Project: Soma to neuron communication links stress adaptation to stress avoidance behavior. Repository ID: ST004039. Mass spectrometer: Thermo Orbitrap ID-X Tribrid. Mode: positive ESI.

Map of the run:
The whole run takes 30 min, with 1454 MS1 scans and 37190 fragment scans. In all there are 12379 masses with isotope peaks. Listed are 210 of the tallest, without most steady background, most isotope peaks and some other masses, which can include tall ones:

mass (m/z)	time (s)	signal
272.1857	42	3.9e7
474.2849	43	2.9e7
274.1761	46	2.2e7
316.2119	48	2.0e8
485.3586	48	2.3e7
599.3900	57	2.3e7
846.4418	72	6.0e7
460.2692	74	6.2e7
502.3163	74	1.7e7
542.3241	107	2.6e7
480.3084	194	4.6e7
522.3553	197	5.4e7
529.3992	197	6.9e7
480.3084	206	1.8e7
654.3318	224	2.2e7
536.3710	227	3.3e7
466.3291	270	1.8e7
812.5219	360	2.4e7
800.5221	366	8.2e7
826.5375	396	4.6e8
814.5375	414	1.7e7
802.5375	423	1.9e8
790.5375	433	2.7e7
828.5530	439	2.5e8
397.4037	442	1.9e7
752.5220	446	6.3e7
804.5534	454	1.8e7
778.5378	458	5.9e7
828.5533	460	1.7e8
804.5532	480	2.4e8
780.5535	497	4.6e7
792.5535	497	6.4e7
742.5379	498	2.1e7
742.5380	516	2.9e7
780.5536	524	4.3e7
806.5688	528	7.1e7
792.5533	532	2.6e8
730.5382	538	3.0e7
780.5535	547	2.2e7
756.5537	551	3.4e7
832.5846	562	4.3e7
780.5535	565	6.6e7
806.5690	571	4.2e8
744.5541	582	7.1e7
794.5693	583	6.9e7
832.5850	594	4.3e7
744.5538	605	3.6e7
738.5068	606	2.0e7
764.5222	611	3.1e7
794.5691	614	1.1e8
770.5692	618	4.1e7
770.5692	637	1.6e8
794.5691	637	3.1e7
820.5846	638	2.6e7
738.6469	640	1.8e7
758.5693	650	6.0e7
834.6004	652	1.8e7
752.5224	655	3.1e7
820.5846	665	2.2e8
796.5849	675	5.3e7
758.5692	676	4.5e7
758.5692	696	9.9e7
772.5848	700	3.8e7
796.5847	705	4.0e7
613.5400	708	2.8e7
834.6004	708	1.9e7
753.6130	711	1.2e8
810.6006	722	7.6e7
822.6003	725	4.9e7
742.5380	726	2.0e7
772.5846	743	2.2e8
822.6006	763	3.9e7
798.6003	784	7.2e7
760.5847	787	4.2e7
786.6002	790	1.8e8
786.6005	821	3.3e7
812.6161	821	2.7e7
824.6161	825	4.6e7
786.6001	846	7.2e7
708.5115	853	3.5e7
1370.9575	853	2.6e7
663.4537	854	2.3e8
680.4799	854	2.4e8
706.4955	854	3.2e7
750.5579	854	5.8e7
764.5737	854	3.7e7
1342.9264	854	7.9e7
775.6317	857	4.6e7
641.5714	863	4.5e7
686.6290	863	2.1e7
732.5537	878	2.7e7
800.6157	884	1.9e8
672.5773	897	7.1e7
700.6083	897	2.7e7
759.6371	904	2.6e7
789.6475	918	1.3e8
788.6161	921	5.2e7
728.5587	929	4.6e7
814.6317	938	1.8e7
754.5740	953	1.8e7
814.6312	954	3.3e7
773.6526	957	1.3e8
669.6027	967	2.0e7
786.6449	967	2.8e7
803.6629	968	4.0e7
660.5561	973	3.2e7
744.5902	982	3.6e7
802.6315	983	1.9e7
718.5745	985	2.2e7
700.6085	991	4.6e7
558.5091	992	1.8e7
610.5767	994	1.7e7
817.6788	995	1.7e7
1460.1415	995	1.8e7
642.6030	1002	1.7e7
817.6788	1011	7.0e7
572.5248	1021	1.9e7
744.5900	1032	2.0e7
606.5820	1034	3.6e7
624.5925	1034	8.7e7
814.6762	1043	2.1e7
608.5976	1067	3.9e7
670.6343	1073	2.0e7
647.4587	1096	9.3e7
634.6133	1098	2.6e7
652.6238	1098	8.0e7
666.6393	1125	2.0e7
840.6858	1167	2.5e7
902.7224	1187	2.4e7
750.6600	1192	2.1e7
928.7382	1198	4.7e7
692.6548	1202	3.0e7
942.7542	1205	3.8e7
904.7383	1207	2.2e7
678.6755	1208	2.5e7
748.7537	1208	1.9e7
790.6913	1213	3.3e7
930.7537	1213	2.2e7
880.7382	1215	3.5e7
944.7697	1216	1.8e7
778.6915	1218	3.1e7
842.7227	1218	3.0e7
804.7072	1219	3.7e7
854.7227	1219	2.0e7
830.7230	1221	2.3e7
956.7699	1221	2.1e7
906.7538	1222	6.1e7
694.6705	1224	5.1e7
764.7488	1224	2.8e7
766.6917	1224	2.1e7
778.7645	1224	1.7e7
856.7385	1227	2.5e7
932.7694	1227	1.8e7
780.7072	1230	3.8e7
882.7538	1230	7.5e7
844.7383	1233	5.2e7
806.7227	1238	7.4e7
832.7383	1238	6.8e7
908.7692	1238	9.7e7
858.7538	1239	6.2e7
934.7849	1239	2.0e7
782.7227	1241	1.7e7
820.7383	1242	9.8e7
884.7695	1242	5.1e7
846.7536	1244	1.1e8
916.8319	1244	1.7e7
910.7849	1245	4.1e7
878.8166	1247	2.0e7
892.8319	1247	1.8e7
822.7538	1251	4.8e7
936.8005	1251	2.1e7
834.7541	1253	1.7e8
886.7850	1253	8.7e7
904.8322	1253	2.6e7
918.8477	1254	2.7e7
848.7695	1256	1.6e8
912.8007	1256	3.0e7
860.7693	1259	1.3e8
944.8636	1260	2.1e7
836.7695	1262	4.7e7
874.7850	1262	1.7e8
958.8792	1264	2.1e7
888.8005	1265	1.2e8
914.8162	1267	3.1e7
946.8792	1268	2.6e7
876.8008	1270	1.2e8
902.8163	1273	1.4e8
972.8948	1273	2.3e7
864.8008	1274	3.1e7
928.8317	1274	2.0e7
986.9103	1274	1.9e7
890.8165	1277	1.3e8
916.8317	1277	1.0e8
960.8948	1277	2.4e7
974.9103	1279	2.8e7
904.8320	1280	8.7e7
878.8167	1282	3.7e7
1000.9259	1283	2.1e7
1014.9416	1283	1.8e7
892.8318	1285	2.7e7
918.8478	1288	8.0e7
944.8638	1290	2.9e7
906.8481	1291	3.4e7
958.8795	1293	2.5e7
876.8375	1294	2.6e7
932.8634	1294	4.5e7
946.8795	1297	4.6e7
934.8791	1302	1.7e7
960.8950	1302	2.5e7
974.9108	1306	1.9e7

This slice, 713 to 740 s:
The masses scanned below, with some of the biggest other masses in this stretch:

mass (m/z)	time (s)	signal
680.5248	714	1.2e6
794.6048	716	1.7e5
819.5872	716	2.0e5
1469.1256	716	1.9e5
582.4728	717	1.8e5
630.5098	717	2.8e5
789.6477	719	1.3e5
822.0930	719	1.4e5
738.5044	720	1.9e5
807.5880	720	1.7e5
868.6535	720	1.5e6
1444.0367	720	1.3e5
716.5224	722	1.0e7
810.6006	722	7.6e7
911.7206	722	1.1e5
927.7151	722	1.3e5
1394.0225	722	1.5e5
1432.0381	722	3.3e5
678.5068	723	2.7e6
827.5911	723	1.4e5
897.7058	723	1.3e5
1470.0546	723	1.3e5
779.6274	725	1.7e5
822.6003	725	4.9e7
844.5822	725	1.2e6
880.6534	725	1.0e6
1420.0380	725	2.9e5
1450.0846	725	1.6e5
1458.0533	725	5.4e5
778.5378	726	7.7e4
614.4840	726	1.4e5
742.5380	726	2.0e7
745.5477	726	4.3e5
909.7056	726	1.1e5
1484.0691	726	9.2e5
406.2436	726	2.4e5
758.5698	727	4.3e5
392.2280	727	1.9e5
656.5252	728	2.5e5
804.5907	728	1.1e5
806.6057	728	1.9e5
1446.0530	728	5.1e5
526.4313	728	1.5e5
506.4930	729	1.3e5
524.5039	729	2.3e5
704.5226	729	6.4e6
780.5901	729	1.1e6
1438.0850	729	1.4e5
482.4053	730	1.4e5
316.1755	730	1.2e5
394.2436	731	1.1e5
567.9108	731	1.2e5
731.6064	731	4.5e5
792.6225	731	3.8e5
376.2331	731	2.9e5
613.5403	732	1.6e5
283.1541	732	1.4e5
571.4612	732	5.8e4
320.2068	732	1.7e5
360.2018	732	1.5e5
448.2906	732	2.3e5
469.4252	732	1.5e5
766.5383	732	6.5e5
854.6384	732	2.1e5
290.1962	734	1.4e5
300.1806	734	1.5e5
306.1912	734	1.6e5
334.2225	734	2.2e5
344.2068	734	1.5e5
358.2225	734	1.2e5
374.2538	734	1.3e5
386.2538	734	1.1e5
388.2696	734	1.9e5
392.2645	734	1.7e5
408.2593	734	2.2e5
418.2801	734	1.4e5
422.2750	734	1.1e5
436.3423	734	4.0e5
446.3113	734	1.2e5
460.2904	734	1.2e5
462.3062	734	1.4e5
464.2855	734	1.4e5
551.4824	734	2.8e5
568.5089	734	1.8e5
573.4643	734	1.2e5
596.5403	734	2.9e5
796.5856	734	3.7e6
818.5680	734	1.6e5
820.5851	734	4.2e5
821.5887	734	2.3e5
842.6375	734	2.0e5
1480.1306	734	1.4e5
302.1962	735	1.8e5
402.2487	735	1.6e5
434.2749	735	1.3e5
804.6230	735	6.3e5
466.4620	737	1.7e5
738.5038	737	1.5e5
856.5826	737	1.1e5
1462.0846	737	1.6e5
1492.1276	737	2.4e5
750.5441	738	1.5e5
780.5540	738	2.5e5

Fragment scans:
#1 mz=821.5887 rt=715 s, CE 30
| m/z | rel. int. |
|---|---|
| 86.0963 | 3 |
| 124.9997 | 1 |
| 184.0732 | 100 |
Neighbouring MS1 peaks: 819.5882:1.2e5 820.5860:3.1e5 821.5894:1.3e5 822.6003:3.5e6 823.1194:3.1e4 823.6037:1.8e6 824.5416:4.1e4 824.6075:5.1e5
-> Ion formula probably C47H83NO8P+.

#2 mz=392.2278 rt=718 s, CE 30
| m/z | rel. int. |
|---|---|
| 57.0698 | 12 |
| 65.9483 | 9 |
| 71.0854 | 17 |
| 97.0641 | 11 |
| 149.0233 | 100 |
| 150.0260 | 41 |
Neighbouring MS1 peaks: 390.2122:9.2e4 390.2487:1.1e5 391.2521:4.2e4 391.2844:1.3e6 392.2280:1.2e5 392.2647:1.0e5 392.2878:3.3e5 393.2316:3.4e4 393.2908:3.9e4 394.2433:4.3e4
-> C18H34NO8+; most likely C18H30O8 as [M+NH4]+. No structure assigned. This spectrum alone may not be enough to confirm it. Confidence 0.70. The spectrum may be mixed.
Fragment ions:
57.0698 C4H9+
71.0854 C5H11+
97.0641 C6H9O+
149.0233 C8H5O3+
Structure candidates for C18H30O8 [M+NH4]+, most likely first:
CC(C)(COC(=O)CCCCCCCC(=O)O)COC(=O)CCC(=O)O (in silico), p=12%
not listed, p=88%

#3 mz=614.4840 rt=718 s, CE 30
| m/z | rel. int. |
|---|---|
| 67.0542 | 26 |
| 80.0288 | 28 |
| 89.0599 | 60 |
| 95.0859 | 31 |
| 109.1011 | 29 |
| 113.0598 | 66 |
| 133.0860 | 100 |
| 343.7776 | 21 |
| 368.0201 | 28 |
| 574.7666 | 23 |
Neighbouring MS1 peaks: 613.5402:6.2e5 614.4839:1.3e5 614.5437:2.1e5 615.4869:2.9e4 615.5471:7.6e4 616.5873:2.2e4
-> Ion formula probably C31H68NO10+. Confidence 0.55. The spectrum may be mixed.
Fragment ions:
67.0542 C5H7+
89.0599 C4H9O2+
95.0859 C7H11+
109.1011 C8H13+
113.0598 C6H9O2+
133.0860 C6H13O3+
Structure candidates for C31H64O10 [M+NH4]+, most likely first:
CCCCCCCCCCCCCOCCOCCOCCOCCOCCOCCOCCOCCOCCO, p=22%
not listed, p=78%

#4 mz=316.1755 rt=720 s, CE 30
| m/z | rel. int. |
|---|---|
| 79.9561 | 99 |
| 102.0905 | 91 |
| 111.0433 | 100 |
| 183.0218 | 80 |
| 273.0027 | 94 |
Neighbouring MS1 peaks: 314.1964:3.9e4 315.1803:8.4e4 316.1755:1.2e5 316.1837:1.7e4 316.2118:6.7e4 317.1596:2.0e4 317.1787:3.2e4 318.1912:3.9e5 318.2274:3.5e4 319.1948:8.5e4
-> Ion formula probably C15H26NO6+. A better scan would help confirm this. Some main peaks are unassigned, so the spectrum may be mixed.

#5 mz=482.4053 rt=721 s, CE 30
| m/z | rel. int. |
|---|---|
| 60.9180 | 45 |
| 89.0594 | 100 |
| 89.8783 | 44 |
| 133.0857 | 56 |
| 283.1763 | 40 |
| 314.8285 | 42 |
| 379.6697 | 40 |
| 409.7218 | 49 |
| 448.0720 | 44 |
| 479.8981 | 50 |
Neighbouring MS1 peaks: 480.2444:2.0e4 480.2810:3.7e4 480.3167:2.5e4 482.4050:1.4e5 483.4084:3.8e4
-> The ion is C25H56NO7+. A better scan would help confirm this. Some main peaks are unassigned, so the spectrum may be mixed.

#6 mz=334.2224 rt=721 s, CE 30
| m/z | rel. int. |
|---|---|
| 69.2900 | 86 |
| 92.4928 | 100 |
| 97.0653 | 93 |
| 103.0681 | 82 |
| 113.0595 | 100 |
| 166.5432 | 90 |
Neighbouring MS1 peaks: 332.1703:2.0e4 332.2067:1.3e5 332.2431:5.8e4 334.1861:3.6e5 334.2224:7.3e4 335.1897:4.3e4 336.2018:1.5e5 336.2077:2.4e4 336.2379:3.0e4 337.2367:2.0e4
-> The ion is C16H32NO6+. Some main peaks are unassigned, so the spectrum may be mixed. The spectrum may be mixed.

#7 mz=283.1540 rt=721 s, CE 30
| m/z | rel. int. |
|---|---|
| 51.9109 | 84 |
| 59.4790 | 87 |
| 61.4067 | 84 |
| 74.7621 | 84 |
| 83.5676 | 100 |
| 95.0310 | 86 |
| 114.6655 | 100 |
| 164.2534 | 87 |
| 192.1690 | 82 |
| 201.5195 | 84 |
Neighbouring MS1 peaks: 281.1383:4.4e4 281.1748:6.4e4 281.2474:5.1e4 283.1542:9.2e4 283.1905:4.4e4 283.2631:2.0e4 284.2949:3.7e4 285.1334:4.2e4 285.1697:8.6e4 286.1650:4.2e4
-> Ion formula probably C15H23O5+. Possibly formed in the source. Some main peaks are unassigned, so the spectrum may be mixed.

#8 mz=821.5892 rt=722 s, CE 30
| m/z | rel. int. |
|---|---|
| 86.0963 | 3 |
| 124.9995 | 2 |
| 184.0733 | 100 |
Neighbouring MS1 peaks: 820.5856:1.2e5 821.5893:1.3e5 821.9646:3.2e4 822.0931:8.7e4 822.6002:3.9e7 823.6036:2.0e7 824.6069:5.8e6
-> Ion formula probably C47H83NO8P+.

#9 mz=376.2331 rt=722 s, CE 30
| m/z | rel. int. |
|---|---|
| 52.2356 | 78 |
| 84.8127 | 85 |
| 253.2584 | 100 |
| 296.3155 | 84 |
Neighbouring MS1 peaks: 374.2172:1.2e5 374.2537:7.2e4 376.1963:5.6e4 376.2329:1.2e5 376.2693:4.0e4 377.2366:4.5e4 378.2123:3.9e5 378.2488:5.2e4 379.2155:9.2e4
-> Ion formula probably C18H34NO7+. A better scan would help confirm this. Some main peaks are unassigned, so the spectrum may be mixed.

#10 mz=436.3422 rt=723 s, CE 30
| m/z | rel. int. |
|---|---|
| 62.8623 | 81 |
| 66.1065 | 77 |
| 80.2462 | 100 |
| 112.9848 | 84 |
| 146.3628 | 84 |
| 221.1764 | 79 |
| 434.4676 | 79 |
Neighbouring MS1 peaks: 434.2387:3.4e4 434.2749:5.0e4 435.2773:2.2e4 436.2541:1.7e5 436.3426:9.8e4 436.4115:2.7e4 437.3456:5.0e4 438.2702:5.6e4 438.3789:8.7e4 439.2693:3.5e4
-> Ion formula probably C26H46NO4+. A better scan would help confirm this. Some main peaks are unassigned, so the spectrum may be mixed. The spectrum may be mixed.

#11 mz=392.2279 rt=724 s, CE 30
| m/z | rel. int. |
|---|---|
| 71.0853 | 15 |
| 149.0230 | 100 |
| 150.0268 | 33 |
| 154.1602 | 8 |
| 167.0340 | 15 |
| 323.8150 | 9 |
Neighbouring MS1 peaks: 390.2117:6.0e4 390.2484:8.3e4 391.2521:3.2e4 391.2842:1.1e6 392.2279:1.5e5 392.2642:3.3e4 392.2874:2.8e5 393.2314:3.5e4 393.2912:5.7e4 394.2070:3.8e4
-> [M+NH4]+ of C18H30O8; a weak lead is CCC=CCC1C(CC(=O)O)CCC1OC1OC(CO)C(O)C(O)C1O or something close to it. This spectrum alone may not be enough to confirm it. Confidence 0.51. The spectrum may be mixed.
Fragment ions:
71.0853 C5H11+
149.0230 C8H5O3+
167.0340 C8H7O4+
Structure candidates for C18H30O8 [M+NH4]+, most likely first:
CCC=CCC1C(CC(=O)O)CCC1OC1OC(CO)C(O)C(O)C1O, p=27%
CCC=CCC1CCC(OC2OC(CO)C(O)C(O)C2O)C1CC(=O)O, p=4%
not listed, p=69%

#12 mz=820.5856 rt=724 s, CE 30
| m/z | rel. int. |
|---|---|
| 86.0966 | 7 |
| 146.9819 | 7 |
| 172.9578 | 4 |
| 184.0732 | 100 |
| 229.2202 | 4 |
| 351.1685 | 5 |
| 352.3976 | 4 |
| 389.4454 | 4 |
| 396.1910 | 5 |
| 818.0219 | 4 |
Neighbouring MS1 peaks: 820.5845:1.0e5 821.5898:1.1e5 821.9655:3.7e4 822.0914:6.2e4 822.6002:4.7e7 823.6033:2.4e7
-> C47H83NO8P+; most likely C47H82NO8P as [M+H]+. No structure assigned. Confidence 0.90.
Fragment ions:
86.0966 C5H12N+
184.0732 C5H15NO4P+

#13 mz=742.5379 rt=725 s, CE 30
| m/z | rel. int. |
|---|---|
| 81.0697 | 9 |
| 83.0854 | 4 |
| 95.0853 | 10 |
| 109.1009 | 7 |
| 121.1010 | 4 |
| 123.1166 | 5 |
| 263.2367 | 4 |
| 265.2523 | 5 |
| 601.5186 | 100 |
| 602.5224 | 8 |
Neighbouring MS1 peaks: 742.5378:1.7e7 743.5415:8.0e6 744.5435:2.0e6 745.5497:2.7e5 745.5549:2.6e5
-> phosphatidylethanolamine; PE 36:3; C41H76NO8P; [M+H]+. Sum composition; the individual chains are not resolved.
Fragment ions:
81.0697 C6H9+
83.0854 C6H11+
95.0853 C7H11+
109.1009 C8H13+
121.1010 C9H13+
123.1166 C9H15+
263.2367 C18H31O+
265.2523 C18H33O+
601.5186 C39H69O4+

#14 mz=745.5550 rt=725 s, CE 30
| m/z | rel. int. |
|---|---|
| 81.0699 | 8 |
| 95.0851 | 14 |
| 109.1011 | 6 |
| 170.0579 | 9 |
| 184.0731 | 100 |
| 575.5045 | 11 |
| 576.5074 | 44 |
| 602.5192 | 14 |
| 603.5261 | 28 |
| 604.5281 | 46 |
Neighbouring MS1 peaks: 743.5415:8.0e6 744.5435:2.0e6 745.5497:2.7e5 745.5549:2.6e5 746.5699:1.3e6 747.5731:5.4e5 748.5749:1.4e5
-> Ion formula probably C41H79NO8P+. Confidence 0.68. Likely class: Glycerophospholipids. The selected precursor is its M+1 isotope peak.

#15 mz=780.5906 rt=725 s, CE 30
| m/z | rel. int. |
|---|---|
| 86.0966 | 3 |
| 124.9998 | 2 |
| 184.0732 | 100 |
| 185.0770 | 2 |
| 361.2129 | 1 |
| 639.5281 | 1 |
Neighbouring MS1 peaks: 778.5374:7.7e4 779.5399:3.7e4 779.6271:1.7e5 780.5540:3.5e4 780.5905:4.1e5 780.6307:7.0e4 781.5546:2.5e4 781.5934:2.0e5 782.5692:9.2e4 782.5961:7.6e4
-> The ion is C45H83NO7P+. Confidence 0.99. Likely class: Glycerophospholipids.
Fragment ions:
184.0732 C5H15NO4P+

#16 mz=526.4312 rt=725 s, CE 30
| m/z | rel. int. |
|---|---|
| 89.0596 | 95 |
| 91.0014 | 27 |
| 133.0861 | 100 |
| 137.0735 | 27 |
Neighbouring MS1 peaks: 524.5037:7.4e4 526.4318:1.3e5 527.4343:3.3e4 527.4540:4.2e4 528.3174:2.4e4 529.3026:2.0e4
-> C27H60NO8+; most likely C27H56O8 as [M+NH4]+. No structure assigned. Confidence 0.71.

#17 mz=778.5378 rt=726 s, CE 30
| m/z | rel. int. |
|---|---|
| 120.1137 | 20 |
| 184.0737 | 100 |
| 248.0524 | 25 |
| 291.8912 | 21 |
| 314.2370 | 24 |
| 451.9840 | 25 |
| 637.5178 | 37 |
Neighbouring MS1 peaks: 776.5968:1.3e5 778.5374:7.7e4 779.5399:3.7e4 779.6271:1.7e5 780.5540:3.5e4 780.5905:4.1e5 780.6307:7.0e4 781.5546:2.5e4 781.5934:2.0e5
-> Ion formula probably C42H78NNaO8P+. Another ion of the same compound would help confirm this. Confidence 0.82.
Fragment ions:
637.5178 C38H72NO4P+•

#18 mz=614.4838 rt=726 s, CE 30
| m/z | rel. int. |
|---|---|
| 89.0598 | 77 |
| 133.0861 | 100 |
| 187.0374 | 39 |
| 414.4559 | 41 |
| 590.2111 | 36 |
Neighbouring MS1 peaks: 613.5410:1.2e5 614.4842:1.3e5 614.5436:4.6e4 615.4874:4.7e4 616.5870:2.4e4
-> C31H68NO10+; most likely C31H64O10 as [M+NH4]+. No structure assigned. Confidence 0.71.
Fragment ions:
89.0598 C4H9O2+
133.0861 C6H13O3+
Structure candidates for C31H64O10 [M+NH4]+, most likely first:
CCCCCCCCCCCCCOCCOCCOCCOCCOCCOCCOCCOCCOCCO, p=18%
not listed, p=82%

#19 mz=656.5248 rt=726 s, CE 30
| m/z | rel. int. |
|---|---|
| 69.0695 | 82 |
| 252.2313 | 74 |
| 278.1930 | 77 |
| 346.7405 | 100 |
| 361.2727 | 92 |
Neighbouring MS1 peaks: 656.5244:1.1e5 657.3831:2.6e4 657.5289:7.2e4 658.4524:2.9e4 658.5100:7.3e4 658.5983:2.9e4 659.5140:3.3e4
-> Ion formula probably C41H70NO5+. Confidence 0.69.
Fragment ions:
69.0695 C5H9+
252.2313 C16H30NO+
361.2727 C23H37O3+

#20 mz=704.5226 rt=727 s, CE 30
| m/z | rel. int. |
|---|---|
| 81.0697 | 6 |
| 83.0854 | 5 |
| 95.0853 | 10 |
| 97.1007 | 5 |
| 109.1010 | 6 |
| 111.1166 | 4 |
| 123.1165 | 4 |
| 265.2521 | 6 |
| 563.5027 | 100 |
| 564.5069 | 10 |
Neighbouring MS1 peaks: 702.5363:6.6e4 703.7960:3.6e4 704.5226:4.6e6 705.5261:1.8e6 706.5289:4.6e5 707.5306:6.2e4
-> phosphatidylethanolamine; PE 33:1; C38H74NO8P; [M+H]+. Only the total of carbons and double bonds is known.
Fragment ions:
81.0697 C6H9+
83.0854 C6H11+
95.0853 C7H11+
97.1007 C7H13+
109.1010 C8H13+
111.1166 C8H15+
123.1165 C9H15+
265.2521 C18H33O+
563.5027 C36H67O4+

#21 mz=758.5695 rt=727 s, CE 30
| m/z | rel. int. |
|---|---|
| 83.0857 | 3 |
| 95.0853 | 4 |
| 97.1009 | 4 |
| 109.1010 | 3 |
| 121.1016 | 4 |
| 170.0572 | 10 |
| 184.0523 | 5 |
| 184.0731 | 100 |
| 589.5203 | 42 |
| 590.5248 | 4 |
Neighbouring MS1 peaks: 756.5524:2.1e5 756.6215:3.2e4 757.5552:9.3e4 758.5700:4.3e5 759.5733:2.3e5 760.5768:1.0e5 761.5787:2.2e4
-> C42H81NO8P+; most likely C42H80NO8P as [M+H]+. No structure assigned. Confidence 0.97. Likely class: Glycerophospholipids.
Fragment ions:
170.0572 C4H13NO4P+
184.0731 C5H15NO4P+
589.5203 C41H67NO+•
Structure candidates for C42H80NO8P [M+H]+, most likely first:
PE-NMe2(20:2(11Z,14Z)/15:0), CCCCCC=CCC=CCCCCCCCCCC(=O)OCC(COP(=O)(O)OCCN(C)C)OC(=O)CCCCCCCCCCCCCC, p=28%
PE-NMe2(15:0/20:2(11Z,14Z)), CCCCCC=CCC=CCCCCCCCCCC(=O)OC(COC(=O)CCCCCCCCCCCCCC)COP(=O)(O)OCCN(C)C, p=24%
not listed, p=48%

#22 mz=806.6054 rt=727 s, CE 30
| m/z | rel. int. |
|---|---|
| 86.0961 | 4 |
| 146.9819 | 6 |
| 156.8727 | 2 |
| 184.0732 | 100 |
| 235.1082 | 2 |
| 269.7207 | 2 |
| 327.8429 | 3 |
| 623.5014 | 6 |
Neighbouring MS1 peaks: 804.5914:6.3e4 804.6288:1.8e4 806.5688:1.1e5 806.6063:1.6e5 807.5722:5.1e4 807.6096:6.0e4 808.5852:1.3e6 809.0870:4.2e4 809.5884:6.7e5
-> C47H85NO7P+; most likely C47H84NO7P as [M+H]+. No structure assigned. Confidence 0.95. Likely class: Glycerophospholipids.
Fragment ions:
184.0732 C5H15NO4P+

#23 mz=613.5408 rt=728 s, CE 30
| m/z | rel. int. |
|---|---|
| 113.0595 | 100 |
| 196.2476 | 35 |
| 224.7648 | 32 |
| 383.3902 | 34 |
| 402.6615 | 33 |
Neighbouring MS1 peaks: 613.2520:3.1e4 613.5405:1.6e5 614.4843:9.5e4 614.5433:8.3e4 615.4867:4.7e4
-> Ion formula probably C37H73O6+. A better scan would help confirm this.

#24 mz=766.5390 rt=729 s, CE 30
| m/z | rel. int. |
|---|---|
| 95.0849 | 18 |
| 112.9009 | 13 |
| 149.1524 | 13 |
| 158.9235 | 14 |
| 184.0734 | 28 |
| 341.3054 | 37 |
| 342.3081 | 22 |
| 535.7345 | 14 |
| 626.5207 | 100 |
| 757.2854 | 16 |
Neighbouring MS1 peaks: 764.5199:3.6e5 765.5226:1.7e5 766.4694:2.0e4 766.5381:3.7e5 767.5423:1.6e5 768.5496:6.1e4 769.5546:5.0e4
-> Ion formula probably C43H77NO8P+. A better scan would help confirm this.

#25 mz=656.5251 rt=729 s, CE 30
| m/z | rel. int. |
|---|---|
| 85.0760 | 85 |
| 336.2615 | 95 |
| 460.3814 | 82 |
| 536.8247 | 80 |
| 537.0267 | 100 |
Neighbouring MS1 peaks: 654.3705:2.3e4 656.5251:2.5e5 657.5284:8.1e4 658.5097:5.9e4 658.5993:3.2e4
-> Ion formula probably C41H70NO5+. A better scan would help confirm this. Some main peaks are unassigned, so the spectrum may be mixed.

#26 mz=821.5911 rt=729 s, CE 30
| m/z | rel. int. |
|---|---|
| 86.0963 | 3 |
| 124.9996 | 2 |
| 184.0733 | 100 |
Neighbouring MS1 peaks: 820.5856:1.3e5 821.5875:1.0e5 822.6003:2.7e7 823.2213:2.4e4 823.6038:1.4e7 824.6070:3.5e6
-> Ion formula probably C47H83NO8P+. The selected precursor is its M+1 isotope peak. Confidence 0.66.

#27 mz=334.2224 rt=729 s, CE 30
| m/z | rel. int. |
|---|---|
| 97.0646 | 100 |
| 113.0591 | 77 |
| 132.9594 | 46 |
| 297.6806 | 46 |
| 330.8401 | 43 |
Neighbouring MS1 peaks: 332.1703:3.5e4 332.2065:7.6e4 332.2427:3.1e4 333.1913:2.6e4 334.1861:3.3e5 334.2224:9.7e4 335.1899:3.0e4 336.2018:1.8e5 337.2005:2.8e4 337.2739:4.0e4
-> Ion formula probably C16H32NO6+. Confidence 0.52. The spectrum may be mixed.
Fragment ions:
97.0646 C6H9O+
113.0591 C6H9O2+

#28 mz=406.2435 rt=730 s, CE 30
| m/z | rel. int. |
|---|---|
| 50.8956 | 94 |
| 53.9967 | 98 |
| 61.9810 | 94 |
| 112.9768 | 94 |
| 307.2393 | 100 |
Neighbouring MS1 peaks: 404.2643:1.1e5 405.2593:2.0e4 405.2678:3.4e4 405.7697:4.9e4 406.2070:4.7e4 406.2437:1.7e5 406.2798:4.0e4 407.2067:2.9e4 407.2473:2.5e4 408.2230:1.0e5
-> Ion formula probably C19H36NO8+. A better scan would help confirm this. Some main peaks are unassigned, so the spectrum may be mixed.

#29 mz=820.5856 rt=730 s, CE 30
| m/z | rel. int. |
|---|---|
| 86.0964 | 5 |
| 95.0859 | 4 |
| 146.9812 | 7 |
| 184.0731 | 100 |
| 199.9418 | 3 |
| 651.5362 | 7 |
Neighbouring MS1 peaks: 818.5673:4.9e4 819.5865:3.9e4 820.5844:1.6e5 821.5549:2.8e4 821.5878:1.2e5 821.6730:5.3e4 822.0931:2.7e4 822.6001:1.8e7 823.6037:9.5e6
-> C47H83NO8P+; most likely C47H82NO8P as [M+H]+. No structure assigned. Confidence 0.93. Likely class: Glycerophospholipids.
Fragment ions:
86.0964 C5H12N+
184.0731 C5H15NO4P+

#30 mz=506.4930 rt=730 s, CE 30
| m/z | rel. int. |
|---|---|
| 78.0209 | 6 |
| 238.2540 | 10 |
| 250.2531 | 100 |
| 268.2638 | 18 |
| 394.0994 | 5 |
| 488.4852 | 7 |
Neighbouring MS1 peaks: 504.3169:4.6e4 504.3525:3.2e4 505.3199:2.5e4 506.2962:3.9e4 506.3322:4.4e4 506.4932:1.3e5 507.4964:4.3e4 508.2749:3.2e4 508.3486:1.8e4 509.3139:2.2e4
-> C33H64NO2+; most likely C33H65NO3 as [M+H-H2O]+. No structure assigned. Confidence 0.98. Likely class: Sphingolipids.
Fragment ions:
250.2531 C17H32N+
268.2638 C17H34NO+

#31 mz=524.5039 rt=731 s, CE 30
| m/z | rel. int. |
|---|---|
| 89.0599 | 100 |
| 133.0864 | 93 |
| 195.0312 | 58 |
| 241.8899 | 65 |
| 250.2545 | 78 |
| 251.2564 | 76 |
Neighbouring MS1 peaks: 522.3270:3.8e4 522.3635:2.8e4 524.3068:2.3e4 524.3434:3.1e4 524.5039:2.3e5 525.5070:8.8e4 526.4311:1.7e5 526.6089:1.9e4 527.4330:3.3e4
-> Ion formula probably C33H66NO3+.

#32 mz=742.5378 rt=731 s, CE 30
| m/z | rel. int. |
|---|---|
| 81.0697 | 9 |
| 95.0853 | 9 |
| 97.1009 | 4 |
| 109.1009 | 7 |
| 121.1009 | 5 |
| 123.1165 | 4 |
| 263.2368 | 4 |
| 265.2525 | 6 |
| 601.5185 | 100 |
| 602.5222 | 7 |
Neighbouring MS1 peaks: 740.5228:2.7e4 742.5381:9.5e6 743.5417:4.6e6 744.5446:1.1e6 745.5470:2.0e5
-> Fragments are those of a phosphatidylethanolamine. Mass fits PE 36:3, C41H76NO8P, as [M+H]+. Sum composition; the individual chains are not resolved.
Fragment ions:
81.0697 C6H9+
95.0853 C7H11+
97.1009 C7H13+
109.1009 C8H13+
121.1009 C9H13+
123.1165 C9H15+
263.2368 C18H31O+
265.2525 C18H33O+
601.5185 C39H69O4+

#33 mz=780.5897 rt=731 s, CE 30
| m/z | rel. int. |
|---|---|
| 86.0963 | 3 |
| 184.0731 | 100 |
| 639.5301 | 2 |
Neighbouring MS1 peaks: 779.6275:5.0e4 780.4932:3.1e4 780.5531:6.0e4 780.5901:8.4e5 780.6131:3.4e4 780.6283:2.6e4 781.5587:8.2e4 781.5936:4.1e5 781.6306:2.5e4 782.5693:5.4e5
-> Ion formula probably C45H83NO7P+.
Fragment ions:
184.0731 C5H15NO4P+

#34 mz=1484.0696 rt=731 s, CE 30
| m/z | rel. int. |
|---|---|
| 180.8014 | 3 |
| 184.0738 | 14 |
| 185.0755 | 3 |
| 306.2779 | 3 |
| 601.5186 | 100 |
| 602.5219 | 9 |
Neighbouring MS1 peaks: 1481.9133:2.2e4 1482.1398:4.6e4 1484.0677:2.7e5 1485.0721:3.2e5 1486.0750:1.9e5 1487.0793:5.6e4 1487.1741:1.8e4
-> Appears at about the same time as scan 13, and together they fit one molecule, C41H76NO8P, as [M+H]+ there and [2M+H]+ here. The ion is then C82H153N2O16P2+.

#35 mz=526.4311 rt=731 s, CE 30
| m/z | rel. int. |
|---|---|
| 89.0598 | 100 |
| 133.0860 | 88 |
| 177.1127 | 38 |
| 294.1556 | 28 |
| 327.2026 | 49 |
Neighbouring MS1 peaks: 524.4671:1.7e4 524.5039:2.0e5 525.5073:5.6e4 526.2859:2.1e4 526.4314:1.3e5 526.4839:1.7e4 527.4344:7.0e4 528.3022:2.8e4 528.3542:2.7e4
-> Ion formula probably C27H60NO8+. Confidence 0.62.
Structure candidates for C27H56O8 [M+NH4]+, most likely first:
CCCCCCCCCCCCCOCCOCCOCCOCCOCCOCCOCCO, p=18%
not listed, p=82%

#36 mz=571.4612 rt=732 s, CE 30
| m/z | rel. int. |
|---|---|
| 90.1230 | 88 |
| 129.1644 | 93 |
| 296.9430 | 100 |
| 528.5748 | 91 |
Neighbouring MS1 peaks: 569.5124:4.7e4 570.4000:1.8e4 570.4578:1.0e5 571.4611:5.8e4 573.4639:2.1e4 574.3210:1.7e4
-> The ion is C29H64NO9+. The selected precursor is its M+1 isotope peak.

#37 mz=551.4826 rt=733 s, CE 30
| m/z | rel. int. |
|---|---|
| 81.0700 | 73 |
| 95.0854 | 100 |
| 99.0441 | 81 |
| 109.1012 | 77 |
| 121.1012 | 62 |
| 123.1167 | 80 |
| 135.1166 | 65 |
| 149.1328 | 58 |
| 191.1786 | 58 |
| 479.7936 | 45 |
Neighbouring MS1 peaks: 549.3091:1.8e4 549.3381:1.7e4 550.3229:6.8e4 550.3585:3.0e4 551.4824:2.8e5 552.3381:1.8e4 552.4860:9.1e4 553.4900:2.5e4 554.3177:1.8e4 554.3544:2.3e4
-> Level 4: C38H63O2+.
Fragment ions:
81.0700 C6H9+
95.0854 C7H11+
99.0441 C5H7O2+
109.1012 C8H13+
121.1012 C9H13+
123.1167 C9H15+
135.1166 C10H15+
149.1328 C11H17+
191.1786 C14H23+

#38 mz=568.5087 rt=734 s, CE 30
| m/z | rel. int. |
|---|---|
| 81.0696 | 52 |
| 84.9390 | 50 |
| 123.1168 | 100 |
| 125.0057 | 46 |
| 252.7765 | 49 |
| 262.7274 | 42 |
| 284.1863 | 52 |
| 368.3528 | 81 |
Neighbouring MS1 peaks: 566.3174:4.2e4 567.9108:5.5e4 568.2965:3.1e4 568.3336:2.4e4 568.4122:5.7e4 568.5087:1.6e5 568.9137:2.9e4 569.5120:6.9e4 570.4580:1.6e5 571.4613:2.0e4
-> Ion formula probably C38H66NO2+. The spectrum may be mixed.

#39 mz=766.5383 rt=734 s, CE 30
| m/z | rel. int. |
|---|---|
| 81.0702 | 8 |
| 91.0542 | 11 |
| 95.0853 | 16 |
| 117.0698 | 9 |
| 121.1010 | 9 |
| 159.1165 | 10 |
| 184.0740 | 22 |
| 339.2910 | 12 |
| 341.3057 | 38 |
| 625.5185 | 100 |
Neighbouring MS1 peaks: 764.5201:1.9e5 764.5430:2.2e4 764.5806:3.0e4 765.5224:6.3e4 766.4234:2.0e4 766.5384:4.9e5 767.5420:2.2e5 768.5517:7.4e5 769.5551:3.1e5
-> The ion is C43H77NO8P+. Confidence 1.00. Likely class: Glycerophospholipids.
Fragment ions:
81.0702 C6H9+
91.0542 C7H7+
95.0853 C7H11+
117.0698 C9H9+
121.1010 C9H13+
159.1165 C12H15+
339.2910 C24H37N+•
625.5185 C41H69O4+

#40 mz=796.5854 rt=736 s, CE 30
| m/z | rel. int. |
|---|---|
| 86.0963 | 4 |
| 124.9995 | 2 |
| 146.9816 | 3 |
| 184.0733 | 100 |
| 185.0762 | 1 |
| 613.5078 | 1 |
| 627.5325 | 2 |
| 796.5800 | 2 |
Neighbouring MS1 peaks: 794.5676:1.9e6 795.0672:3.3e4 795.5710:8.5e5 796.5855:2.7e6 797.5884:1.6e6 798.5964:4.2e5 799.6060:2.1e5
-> C45H83NO8P+; most likely C45H82NO8P as [M+H]+. No structure assigned. Confidence 0.98.
Fragment ions:
86.0963 C5H12N+
184.0733 C5H15NO4P+
796.5800 C45H83NO8P+ (precursor)

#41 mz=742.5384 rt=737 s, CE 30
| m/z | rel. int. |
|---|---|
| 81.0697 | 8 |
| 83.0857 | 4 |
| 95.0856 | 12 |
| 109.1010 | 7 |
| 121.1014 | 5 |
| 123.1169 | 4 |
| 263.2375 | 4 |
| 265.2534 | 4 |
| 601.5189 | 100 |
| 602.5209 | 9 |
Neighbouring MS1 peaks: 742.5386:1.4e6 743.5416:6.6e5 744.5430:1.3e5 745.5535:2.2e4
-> [M+H]+ of PE 36:3, C41H76NO8P (rule-based lipid annotation).
Fragment ions:
81.0697 C6H9+
95.0856 C7H11+
109.1010 C8H13+
121.1014 C9H13+
123.1169 C9H15+
601.5189 C39H69O4+

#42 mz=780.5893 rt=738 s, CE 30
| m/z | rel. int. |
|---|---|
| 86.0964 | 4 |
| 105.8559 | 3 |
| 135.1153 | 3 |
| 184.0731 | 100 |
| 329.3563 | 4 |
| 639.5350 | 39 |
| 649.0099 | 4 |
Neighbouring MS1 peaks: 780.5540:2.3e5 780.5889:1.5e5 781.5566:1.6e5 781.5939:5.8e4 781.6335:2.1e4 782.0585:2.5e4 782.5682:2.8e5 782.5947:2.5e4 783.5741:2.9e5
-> C45H83NO7P+; most likely C45H82NO7P as [M+H]+. No structure assigned. Confidence 0.90. Likely class: Glycerophospholipids.
Fragment ions:
184.0731 C5H15NO4P+
639.5350 C42H71O4+

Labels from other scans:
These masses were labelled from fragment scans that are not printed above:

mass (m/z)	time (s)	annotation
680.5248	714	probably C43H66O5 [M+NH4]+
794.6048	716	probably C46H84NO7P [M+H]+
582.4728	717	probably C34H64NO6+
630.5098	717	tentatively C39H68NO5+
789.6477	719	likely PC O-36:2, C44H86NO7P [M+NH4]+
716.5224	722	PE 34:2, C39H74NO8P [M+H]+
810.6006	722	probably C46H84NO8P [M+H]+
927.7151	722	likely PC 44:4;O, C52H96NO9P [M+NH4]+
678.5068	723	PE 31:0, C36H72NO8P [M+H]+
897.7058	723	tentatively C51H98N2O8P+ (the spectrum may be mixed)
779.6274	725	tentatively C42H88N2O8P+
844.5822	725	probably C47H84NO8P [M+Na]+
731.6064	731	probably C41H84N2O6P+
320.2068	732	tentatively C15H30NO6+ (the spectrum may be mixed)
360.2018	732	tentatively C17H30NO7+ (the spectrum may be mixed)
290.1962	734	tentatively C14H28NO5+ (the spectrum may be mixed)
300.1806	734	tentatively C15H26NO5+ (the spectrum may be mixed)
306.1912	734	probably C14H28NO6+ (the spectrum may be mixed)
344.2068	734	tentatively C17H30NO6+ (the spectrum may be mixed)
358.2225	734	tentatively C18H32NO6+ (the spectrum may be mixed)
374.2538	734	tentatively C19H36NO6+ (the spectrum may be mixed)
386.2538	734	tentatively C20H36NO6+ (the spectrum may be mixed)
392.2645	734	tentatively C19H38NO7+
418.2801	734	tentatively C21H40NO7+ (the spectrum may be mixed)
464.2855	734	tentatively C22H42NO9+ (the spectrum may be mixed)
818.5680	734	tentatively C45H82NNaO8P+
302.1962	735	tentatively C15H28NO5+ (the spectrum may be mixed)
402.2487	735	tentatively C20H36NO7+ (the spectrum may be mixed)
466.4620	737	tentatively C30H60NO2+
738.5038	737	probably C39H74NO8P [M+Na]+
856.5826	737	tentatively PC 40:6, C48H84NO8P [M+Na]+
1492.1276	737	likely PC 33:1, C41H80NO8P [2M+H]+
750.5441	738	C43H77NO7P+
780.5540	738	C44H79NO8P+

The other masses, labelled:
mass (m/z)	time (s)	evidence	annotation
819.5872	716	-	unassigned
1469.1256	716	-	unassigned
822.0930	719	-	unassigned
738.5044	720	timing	probably [M+Na]+ of the molecule that gives 716.5224 (PE 34:2)
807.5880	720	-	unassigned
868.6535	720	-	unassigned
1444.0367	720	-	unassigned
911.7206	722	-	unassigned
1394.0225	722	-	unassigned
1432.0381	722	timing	probably [2M+H]+ of the molecule that gives 716.5224 (PE 34:2)
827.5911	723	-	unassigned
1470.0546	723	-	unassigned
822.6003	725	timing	probably [M+H]+ of the molecule that gives 844.5822 (C47H84NO8P)
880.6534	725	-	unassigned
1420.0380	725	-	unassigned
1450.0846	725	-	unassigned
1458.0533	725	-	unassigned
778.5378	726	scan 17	tentatively C42H78NNaO8P+
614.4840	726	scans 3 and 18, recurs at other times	probably C31H64O10 [M+NH4]+ (perhaps background, or a peak's tail)
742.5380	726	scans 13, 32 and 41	PE 36:3, C41H76NO8P [M+H]+
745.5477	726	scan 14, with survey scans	probably an isotope peak of 742.5380
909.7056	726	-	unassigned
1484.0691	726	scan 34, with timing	probably [2M+H]+ of the molecule that gives 742.5380 (PE 36:3)
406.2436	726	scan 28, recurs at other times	tentatively C19H36NO8+ (the spectrum may be mixed) (perhaps background, or a peak's tail)
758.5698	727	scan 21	probably C42H80NO8P [M+H]+
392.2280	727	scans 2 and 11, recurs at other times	tentatively CCC=CCC1C(CC(=O)O)CCC1OC1OC(CO)C(O)C(O)C1O or an isomer, C18H30O8 [M+NH4]+ (the spectrum may be mixed) (perhaps background, or a peak's tail)
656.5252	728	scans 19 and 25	tentatively C41H70NO5+
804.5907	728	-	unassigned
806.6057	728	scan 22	probably C47H84NO7P [M+H]+
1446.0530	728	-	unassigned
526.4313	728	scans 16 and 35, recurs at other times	probably C27H56O8 [M+NH4]+ (perhaps background, or a peak's tail)
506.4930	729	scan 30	probably C33H65NO3 [M+H-H2O]+
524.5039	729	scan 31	tentatively C33H66NO3+
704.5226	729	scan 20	PE 33:1, C38H74NO8P [M+H]+
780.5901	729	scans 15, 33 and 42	probably C45H82NO7P [M+H]+
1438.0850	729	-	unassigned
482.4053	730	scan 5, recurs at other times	probably C25H56NO7+ (the spectrum may be mixed) (perhaps background, or a peak's tail)
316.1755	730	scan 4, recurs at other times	tentatively C15H26NO6+ (the spectrum may be mixed) (perhaps background, or a peak's tail)
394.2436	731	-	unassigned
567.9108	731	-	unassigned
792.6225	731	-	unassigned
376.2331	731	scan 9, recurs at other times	tentatively C18H34NO7+ (the spectrum may be mixed) (perhaps background, or a peak's tail)
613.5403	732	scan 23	tentatively C37H73O6+
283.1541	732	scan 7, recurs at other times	tentatively C15H23O5+ (the spectrum may be mixed) (perhaps background, or a peak's tail)
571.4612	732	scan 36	perhaps an isotope peak of C29H64NO9+
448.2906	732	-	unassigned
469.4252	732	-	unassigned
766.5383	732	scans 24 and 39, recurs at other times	tentatively C43H77NO8P+ (perhaps background, or a peak's tail)
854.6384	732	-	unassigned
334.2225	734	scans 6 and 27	probably C16H32NO6+ (the spectrum may be mixed)
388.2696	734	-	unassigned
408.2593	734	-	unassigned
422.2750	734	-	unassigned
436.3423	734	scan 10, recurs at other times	tentatively C26H46NO4+ (the spectrum may be mixed) (perhaps background, or a peak's tail)
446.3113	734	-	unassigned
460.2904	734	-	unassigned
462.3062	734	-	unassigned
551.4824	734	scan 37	C38H63O2+
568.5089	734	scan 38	tentatively C38H66NO2+ (the spectrum may be mixed)
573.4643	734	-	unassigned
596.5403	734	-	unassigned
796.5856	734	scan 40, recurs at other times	probably C45H82NO8P [M+H]+ (perhaps background, or a peak's tail)
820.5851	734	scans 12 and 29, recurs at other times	probably C47H82NO8P [M+H]+ (perhaps background, or a peak's tail)
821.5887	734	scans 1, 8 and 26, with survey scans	probably an isotope peak of 820.5851
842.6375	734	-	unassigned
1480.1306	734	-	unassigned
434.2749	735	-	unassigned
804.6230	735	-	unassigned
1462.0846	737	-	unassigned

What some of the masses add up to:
- At 722 s, 3 masses probably come from one molecule, PE 34:2 (C39H74NO8P): 716.5224 [M+H]+, 738.5044 [M+Na]+ and 1432.0381 [2M+H]+.
- At 725 s, 2 masses probably come from one molecule, C47H84NO8P: 844.5822 [M+Na]+ and 822.6003 [M+H]+.
- At 726 s, 2 masses probably come from one molecule, PE 36:3 (C41H76NO8P): 742.5380 [M+H]+ and 1484.0691 [2M+H]+.